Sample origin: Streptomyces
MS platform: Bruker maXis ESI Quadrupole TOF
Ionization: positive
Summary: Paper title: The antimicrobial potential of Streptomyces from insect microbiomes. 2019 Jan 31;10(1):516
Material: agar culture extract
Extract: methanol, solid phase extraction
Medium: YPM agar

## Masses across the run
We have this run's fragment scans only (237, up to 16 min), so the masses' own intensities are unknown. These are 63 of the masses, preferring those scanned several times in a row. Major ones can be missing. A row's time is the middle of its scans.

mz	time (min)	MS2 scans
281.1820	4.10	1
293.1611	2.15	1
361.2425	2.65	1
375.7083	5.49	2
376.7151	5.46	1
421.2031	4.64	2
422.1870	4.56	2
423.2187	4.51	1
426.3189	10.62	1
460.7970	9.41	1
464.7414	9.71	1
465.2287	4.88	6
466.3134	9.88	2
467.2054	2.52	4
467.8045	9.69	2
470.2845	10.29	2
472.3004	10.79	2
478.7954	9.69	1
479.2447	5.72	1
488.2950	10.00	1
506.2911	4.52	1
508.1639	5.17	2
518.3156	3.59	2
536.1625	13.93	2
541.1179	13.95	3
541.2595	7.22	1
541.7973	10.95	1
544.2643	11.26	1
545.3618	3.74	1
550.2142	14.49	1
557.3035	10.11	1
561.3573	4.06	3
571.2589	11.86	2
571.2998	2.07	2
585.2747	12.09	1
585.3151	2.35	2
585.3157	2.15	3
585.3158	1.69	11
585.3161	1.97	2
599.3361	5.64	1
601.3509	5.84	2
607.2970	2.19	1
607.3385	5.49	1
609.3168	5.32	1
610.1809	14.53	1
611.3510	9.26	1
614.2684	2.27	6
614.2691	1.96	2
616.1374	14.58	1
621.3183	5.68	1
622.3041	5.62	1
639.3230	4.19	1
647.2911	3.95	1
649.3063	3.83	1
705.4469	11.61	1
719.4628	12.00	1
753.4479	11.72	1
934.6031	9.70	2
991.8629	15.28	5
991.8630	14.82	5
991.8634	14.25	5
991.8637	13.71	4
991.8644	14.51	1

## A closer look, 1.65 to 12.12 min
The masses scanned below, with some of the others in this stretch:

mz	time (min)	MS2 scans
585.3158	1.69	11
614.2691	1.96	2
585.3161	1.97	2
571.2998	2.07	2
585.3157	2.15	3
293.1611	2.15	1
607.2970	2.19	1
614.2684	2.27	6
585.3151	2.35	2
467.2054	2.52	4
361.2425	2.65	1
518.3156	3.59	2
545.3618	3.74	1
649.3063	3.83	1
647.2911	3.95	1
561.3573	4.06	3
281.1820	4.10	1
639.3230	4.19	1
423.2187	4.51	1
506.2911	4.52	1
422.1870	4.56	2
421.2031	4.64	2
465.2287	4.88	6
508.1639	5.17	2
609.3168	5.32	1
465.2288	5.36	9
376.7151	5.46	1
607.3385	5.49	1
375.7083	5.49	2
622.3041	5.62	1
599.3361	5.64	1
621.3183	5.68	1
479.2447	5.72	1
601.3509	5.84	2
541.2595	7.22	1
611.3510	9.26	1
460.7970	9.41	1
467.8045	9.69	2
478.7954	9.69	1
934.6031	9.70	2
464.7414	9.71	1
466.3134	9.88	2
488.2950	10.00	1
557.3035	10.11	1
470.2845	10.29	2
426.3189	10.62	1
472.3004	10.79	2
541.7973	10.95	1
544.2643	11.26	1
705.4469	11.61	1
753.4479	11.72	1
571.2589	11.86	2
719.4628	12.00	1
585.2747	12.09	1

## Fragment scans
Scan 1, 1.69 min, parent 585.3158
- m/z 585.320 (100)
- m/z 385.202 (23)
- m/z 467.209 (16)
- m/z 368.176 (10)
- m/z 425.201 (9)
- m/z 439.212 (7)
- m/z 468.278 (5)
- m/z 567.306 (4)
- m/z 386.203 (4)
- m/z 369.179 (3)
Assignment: Candidate ion formulas, none certain: C32H45N2O8+, score 0.30. Precursor loses H2O to 567.306.

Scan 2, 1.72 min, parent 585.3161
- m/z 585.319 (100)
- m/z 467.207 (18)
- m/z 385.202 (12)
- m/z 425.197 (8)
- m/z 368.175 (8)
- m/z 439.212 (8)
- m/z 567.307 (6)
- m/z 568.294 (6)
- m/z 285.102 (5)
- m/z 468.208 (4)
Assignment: Candidate ion formulas, none certain: C32H45N2O8+, score 0.27. Precursor loses NH3 to 568.294, H2O to 567.307.

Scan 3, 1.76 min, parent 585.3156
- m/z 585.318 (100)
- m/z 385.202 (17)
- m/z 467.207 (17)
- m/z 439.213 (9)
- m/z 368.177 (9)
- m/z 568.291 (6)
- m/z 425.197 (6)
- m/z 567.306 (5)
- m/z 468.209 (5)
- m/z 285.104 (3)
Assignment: Candidate ion formulas, none certain: C32H45N2O8+, score 0.44; C27H45N4O10+, score 0.08. Precursor loses NH3 to 568.291, H2O to 567.306.

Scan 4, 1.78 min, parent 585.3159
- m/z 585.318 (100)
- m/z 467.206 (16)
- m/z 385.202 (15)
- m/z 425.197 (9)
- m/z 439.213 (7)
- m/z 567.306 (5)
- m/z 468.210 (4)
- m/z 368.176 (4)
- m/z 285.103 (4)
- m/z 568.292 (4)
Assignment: Candidate ion formulas, none certain: C32H45N2O8+, score 0.44; C29H49N2O8S+, score 0.10. Precursor loses NH3 to 568.292, H2O to 567.306.

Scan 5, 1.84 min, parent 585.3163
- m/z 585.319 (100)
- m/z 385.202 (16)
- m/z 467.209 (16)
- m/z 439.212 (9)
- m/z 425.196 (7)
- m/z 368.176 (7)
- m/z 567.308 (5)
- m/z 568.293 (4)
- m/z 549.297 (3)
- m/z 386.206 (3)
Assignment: Candidate ion formulas, none certain: C32H45N2O8+, score 0.32; C38H41N4O2+, score 0.16. Precursor loses NH3 to 568.293, H2O to 567.308, 2 H2O to 549.297.

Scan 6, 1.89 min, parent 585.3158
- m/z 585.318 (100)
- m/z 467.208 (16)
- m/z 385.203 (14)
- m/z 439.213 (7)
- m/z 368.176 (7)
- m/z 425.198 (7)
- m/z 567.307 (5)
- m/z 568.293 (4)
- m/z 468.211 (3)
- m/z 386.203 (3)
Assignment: Candidate ion formulas, none certain: C32H45N2O8+, score 0.56; C29H49N2O8S+, score 0.10. Top candidate: [M+H]+ of C32H44N2O8. Under C32H45N2O8+: assigned ions: 568.293 C32H42NO8+, 567.307 C32H43N2O7+, 467.208 C27H31O7+, 385.203 C23H29O5+. Precursor loses NH3 to 568.293, H2O to 567.307.

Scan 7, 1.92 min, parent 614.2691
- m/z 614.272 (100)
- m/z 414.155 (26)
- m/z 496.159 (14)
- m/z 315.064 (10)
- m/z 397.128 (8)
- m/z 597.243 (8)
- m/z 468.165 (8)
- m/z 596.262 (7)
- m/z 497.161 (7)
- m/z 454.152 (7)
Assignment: Candidate ion formulas, none certain: C37H38F2NO5+, score 0.45; C31H40N3O10+, score 0.22; C36H40NO8+, score 0.22. Precursor loses NH3 to 597.243, H2O to 596.262.

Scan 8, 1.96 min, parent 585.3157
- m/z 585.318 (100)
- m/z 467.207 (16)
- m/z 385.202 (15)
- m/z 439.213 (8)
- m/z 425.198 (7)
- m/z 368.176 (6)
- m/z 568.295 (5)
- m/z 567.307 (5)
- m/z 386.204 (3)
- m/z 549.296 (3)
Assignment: Candidate ion formulas, none certain: C32H45N2O8+, score 0.53. Top candidate: [M+H]+ of C32H44N2O8. Under C32H45N2O8+: fragments: 568.295 C32H42NO8+, 567.307 C32H43N2O7+, 549.296 C32H41N2O6+, 467.207 C27H31O7+. Precursor loses NH3 to 568.295, H2O to 567.307, 2 H2O to 549.296.

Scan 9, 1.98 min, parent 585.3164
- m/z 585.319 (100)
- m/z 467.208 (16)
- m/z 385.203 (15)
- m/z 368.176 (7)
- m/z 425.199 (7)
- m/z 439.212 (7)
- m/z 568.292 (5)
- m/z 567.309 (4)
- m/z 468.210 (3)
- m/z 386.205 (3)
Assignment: Candidate ion formulas, none certain: C32H45N2O8+, score 0.32; C38H41N4O2+, score 0.16. Precursor loses NH3 to 568.292, H2O to 567.309.

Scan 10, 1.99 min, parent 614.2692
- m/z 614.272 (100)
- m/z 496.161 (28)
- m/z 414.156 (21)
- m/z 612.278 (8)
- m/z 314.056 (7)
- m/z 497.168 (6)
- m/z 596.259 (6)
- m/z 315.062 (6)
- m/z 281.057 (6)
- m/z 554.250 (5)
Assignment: Candidate ion formulas, none certain: C34H39F3NO6+, score 0.58; C31H40N3O10+, score 0.28. Under C34H39F3NO6+: fragment formulas: 596.259 C34H37F3NO5+, 554.250 C32H35F3NO4+, 496.161 C27H24F2NO6+, 281.057 C18H8F3+. Precursor loses H2O to 596.259, C2H4O2 to 554.250.

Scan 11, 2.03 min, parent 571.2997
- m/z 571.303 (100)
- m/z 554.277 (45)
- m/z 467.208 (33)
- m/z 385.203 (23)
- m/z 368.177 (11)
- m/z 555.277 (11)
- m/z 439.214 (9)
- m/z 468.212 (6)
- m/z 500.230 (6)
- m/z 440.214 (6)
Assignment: Candidate ion formulas, none certain: C31H43N2O8+, score 0.40; C26H48N2NaO8S+, score 0.29; C29H44N2NaO8+, score 0.12. Precursor loses NH3 to 554.277.

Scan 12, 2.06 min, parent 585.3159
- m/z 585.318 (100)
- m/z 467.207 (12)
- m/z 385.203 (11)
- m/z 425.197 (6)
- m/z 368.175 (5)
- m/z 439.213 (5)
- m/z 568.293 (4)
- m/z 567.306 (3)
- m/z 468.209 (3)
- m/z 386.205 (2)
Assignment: Candidate ion formulas, none certain: C32H45N2O8+, score 0.54; C24H49N4O10S+, score 0.13. Top candidate: [M+H]+ of C32H44N2O8. Under C32H45N2O8+: assigned ions: 568.293 C32H42NO8+, 567.306 C32H43N2O7+, 467.207 C27H31O7+. Precursor loses NH3 to 568.293, H2O to 567.306.

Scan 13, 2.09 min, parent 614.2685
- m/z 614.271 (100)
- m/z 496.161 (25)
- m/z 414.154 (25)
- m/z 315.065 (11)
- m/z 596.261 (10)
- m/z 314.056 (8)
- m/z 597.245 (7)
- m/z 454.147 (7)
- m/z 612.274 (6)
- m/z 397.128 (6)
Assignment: Candidate ion formulas, none certain: C31H40N3O10+, score 0.44. Precursor loses NH3 to 597.245, H2O to 596.261.

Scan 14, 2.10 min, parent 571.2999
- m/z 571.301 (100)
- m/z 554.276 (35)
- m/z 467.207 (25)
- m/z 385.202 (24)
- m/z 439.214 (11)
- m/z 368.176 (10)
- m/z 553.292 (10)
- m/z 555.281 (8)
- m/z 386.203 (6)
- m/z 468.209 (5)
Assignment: Candidate ion formulas, none certain: C31H43N2O8+, score 0.35; C26H48N2NaO8S+, score 0.29; C29H44N2NaO8+, score 0.13. Precursor loses NH3 to 554.276, H2O to 553.292.

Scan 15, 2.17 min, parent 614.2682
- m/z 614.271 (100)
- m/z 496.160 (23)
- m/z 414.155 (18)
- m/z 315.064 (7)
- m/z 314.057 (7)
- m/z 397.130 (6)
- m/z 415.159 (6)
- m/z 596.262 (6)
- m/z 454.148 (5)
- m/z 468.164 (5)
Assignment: Precursor loses H2O to 596.262.

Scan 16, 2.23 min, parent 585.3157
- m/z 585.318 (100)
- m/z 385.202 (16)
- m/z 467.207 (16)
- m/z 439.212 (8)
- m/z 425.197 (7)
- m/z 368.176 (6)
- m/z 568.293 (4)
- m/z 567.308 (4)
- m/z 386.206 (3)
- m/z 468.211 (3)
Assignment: Candidate ion formulas, none certain: C32H45N2O8+, score 0.46; C38H41N4O2+, score 0.10; C27H45N4O10+, score 0.09. Precursor loses NH3 to 568.293, H2O to 567.308.

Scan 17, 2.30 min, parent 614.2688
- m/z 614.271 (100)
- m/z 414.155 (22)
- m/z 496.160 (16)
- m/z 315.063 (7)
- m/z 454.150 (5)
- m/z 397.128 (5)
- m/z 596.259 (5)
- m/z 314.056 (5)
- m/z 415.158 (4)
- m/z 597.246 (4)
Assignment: Candidate ion formulas, none certain: C29H45NO11P+, score 0.49; C31H40N3O10+, score 0.34. Precursor loses NH3 to 597.246, H2O to 596.259.

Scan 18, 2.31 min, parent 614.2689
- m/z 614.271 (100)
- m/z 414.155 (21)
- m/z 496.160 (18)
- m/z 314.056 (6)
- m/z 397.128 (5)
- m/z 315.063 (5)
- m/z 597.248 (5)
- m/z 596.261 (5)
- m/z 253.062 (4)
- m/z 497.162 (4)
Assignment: Candidate ion formulas, none certain: C31H40N3O10+, score 0.16. Precursor loses NH3 to 597.248, H2O to 596.261.

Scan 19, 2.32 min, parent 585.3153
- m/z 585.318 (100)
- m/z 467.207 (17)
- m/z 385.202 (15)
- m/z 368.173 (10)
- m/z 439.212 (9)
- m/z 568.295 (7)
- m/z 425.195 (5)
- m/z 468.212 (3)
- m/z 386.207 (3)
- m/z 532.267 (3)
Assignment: Candidate ion formulas, none certain: C32H45N2O8+, score 0.26. Precursor loses NH3 to 568.295.

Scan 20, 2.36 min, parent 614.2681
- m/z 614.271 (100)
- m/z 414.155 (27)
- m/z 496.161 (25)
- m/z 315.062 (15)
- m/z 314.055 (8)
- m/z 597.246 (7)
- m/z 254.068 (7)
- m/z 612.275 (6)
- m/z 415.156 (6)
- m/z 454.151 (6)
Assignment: Candidate ion formulas, none certain: C29H45NO11P+, score 0.57; C31H40N3O10+, score 0.17. Under C29H45NO11P+: peaks explained: 597.246 C29H42O11P+, 454.151 C17H29NO11P+, 414.155 C15H29NO10P+, 315.062 C13H16O7P+, 254.068 C11H12NO6+. Precursor loses NH3 to 597.246.

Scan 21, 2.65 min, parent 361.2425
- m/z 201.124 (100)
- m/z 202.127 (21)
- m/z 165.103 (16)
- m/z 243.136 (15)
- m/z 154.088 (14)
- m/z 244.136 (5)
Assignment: Likely CC(=O)N(O)CCCCCNC(=O)CCC(=O)N(O)CCCCCN (C16H32N4O5, [M+H]+). (p = 0.73). Class: Fatty Acyls.
Structure candidates for C16H32N4O5 [M+H]+, most likely first:
CC(=O)N(O)CCCCCNC(=O)CCC(=O)N(O)CCCCCN (0.73)
something else (0.27)
Peak formulas, by exact mass:
154.088 = C8H12NO2+
165.103 = C9H13N2O+
201.124 = C9H17N2O3+
243.136 = C11H19N2O4+ from *C(=O)CCC(=O)NCCCCCN(O)C(C)=O

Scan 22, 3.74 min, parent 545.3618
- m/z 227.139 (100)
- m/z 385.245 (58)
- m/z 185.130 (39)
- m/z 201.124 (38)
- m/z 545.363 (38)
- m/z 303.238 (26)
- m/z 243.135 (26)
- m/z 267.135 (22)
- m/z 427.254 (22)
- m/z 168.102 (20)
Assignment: Ion C25H49N6O7+, likely [M+H]+ of C25H48N6O7; structure open. (p = 0.97). Class: Fatty Acyls.
Structure candidates for C25H48N6O7 [M+H]+, most likely first:
CC(=O)N(O)CCCCCNC(=O)CCC(=O)N(O)CCCCCNC(=O)CCC(=O)NCCCCCN (0.15)
CC(=O)NCCCCCNC(=O)CCC(=O)N(O)CCCCCNC(=O)CCC(=O)N(O)CCCCCN (0.08)
CC(=O)N(O)CCCCCNC(=O)CCC(=O)NCCCCCNC(=O)CCC(=O)N(O)CCCCCN (0.05)
something else (0.72)
Peak formulas, by exact mass:
168.102 = C9H14NO2+
185.130 = C9H17N2O2+
201.124 = C9H17N2O3+
227.139 = C11H19N2O3+
303.238 = C14H31N4O3+
427.254 = C20H35N4O6+
545.363 = C25H49N6O7+ (precursor)

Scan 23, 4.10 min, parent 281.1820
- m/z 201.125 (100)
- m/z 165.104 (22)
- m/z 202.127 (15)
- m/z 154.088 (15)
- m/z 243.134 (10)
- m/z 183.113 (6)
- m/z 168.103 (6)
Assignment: Candidate ion formulas, none certain: C15H25N2O3+, score 0.20.

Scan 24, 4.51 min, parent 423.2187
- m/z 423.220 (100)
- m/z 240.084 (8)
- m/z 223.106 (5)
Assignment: Tentative composition C18H32N4NaO6+. This scan alone may not settle the call. (p = 0.77).
Peak formulas, by exact mass:
240.084 = C9H15NNaO5+
423.220 = C18H32N4NaO6+ (precursor)

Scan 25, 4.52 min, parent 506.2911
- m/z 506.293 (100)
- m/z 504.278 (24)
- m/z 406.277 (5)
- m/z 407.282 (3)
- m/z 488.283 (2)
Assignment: Tentative composition C26H45NNaO5S+.

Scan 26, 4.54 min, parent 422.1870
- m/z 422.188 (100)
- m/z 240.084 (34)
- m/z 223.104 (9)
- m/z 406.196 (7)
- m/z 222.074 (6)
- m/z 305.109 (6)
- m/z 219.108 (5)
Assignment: Candidate ion formulas, none certain: C24H28N3O2S+, score 0.27. Precursor loses C8H13NO5 to 219.108.

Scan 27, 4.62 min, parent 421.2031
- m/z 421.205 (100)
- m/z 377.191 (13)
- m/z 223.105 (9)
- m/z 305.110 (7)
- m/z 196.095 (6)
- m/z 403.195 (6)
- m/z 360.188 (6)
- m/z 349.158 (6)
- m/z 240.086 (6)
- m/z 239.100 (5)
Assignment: Candidate ion formulas, none certain: C18H30N4NaO6+, score 0.13. Precursor loses H2O to 403.195.

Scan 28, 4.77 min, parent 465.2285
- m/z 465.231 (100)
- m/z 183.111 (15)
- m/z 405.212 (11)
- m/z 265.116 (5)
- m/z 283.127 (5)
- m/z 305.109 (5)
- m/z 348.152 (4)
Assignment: Ion C20H34N4NaO7+, likely [M+Na]+ of C20H34N4O7; structure open. (p = 0.78).
Structure candidates for C20H34N4O7 [M+Na]+, most likely first:
CC(=O)N(O)CCCCCNC(=O)CCC(=O)N(O)CCCCCN1C(=O)CCC1=O (in silico) (0.14)
something else (0.86)
Peak formulas, by exact mass:
348.152 = C15H23N3NaO5+
405.212 = C18H30N4NaO5+ (C2H4O2 lost)
465.231 = C20H34N4NaO7+ (precursor)

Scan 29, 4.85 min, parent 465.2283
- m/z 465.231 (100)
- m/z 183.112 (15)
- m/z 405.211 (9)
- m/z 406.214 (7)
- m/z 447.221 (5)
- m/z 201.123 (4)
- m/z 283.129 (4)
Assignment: Ion C20H34N4NaO7+, likely [M+Na]+ of C20H34N4O7; structure open. (p = 0.75).
Structure candidates for C20H34N4O7 [M+Na]+, most likely first:
CC(=O)N(O)CCCCCNC(=O)CCC(=O)N(O)CCCCCN1C(=O)CCC1=O (in silico) (0.14)
something else (0.86)
Peak formulas, by exact mass:
405.211 = C18H30N4NaO5+ (C2H4O2 lost)
447.221 = C20H32N4NaO6+ (H2O lost)
465.231 = C20H34N4NaO7+ (precursor)

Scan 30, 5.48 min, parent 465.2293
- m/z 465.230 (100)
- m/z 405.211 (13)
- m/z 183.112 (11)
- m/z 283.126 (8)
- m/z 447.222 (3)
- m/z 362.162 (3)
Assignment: Ion C20H34N4NaO7+, likely [M+Na]+ of C20H34N4O7; structure open. (p = 0.79).
Structure candidates for C20H34N4O7 [M+Na]+, most likely first:
CC(=O)N(O)CCCCCNC(=O)CCC(=O)N(O)CCCCCN1C(=O)CCC1=O (in silico) (0.14)
something else (0.86)
Peak formulas, by exact mass:
405.211 = C18H30N4NaO5+ (C2H4O2 lost)
447.222 = C20H32N4NaO6+ (H2O lost)
465.230 = C20H34N4NaO7+ (precursor)

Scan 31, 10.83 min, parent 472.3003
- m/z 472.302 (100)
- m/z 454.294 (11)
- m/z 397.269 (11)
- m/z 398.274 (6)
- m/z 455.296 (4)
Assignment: Tentatively glycodeoxycholic acid, CC(CCC(=O)NCC(=O)O)C1CCC2C3CCC4CC(O)CCC4(C)C3CC(O)C12C (C26H43NO5, [M+Na]+). (p = 0.68). Class: Steroids and steroid derivatives.
Structure candidates for C26H43NO5 [M+Na]+, most likely first:
glycodeoxycholic acid, CC(CCC(=O)NCC(=O)O)C1CCC2C3CCC4CC(O)CCC4(C)C3CC(O)C12C (0.68)
Glycoursodeoxycholic acid, CC(CCC(=O)NCC(=O)O)C1CCC2C3C(O)CC4CC(O)CCC4(C)C3CCC12C (0.04)
Glycohyodeoxycholic acid, CC(CCC(=O)NCC(=O)O)C1CCC2C3CC(O)C4CC(O)CCC4(C)C3CCC12C (0.04)
something else (0.24)
Peak formulas, by exact mass:
397.269 = C24H38NaO3+ (C2H5NO2 lost)
398.274 = C25H36NO3+
454.294 = C26H41NNaO4+ (H2O lost)
472.302 = C26H43NNaO5+ (precursor)

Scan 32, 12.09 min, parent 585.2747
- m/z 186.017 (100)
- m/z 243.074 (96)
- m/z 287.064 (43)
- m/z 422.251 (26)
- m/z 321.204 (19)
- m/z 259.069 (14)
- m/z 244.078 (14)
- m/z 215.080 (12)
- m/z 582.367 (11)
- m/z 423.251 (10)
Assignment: Tentatively CCCCCCCC1C(=O)OC(C)C(NC(=O)c2cccc(NC=O)c2O)C(=O)OC(C)C1OC(=O)CC(C)C or a related isomer (C29H42N2O9, [M+Na]+). (p = 0.53). Class: Benzene and substituted derivatives.
Structure candidates for C29H42N2O9 [M+Na]+, most likely first:
CCCCCCCC1C(=O)OC(C)C(NC(=O)c2cccc(NC=O)c2O)C(=O)OC(C)C1OC(=O)CC(C)C (0.06)
Antimycin A15, CCCCCCC1C(=O)OC(C)C(NC(=O)c2cccc(NC=O)c2O)C(=O)OC(C)C1OC(=O)CCC(C)C (0.06)
CCCCCCC1C(=O)OC(C)C(NC(=O)c2cccc(NC=O)c2O)C(=O)OC(C)C1OC(=O)CCCCC (0.04)
something else (0.84)
Peak formulas, by exact mass:
259.069 = C11H12N2NaO4+

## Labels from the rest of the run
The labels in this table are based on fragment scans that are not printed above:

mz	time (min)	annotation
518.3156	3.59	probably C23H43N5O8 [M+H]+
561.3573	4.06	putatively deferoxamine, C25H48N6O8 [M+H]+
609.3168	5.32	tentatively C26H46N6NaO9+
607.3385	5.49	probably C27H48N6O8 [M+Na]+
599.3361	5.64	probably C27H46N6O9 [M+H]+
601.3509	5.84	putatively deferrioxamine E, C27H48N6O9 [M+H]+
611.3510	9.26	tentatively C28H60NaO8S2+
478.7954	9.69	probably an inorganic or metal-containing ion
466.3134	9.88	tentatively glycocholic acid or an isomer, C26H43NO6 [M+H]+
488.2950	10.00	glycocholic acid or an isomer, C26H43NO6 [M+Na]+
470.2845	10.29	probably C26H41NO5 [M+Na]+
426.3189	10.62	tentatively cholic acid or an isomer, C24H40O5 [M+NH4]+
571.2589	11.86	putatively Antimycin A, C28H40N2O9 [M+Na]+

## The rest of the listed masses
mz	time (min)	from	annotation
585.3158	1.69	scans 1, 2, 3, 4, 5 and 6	unknown
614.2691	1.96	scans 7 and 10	unknown
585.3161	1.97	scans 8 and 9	unknown
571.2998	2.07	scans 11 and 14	unknown
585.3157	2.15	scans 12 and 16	unknown
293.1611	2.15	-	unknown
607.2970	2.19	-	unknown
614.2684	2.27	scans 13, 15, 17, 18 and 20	unknown
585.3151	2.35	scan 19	unknown
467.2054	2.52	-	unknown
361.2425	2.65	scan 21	likely CC(=O)N(O)CCCCCNC(=O)CCC(=O)N(O)CCCCCN, C16H32N4O5 [M+H]+
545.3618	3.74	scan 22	probably C25H48N6O7 [M+H]+
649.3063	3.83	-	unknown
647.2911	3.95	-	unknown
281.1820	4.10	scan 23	unknown
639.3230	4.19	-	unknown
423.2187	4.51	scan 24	tentatively C18H32N4NaO6+
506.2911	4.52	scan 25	tentatively C26H45NNaO5S+
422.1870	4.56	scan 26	unknown
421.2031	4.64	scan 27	unknown
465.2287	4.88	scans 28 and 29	probably C20H34N4O7 [M+Na]+
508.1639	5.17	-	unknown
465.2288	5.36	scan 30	probably C20H34N4O7 [M+Na]+
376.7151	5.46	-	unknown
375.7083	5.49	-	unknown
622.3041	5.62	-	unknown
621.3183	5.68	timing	probably [M+Na]+ of the molecule that gives 599.3361 (C27H46N6O9)
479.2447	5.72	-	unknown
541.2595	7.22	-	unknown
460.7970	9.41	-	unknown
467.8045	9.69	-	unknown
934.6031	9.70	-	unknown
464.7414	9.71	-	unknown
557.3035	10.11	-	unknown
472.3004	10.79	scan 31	tentatively glycodeoxycholic acid, C26H43NO5 [M+Na]+
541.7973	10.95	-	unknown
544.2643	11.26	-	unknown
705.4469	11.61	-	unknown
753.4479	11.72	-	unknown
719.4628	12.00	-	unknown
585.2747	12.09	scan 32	tentatively CCCCCCCC1C(=O)OC(C)C(NC(=O)c2cccc(NC=O)c2O)C(=O)OC(C)C1OC(=O)CC(C)C or an isomer, C29H42N2O9 [M+Na]+

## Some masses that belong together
- At 5.64 min, 2 masses probably come from one molecule, C27H46N6O9: 599.3361 [M+H]+ and 621.3183 [M+Na]+.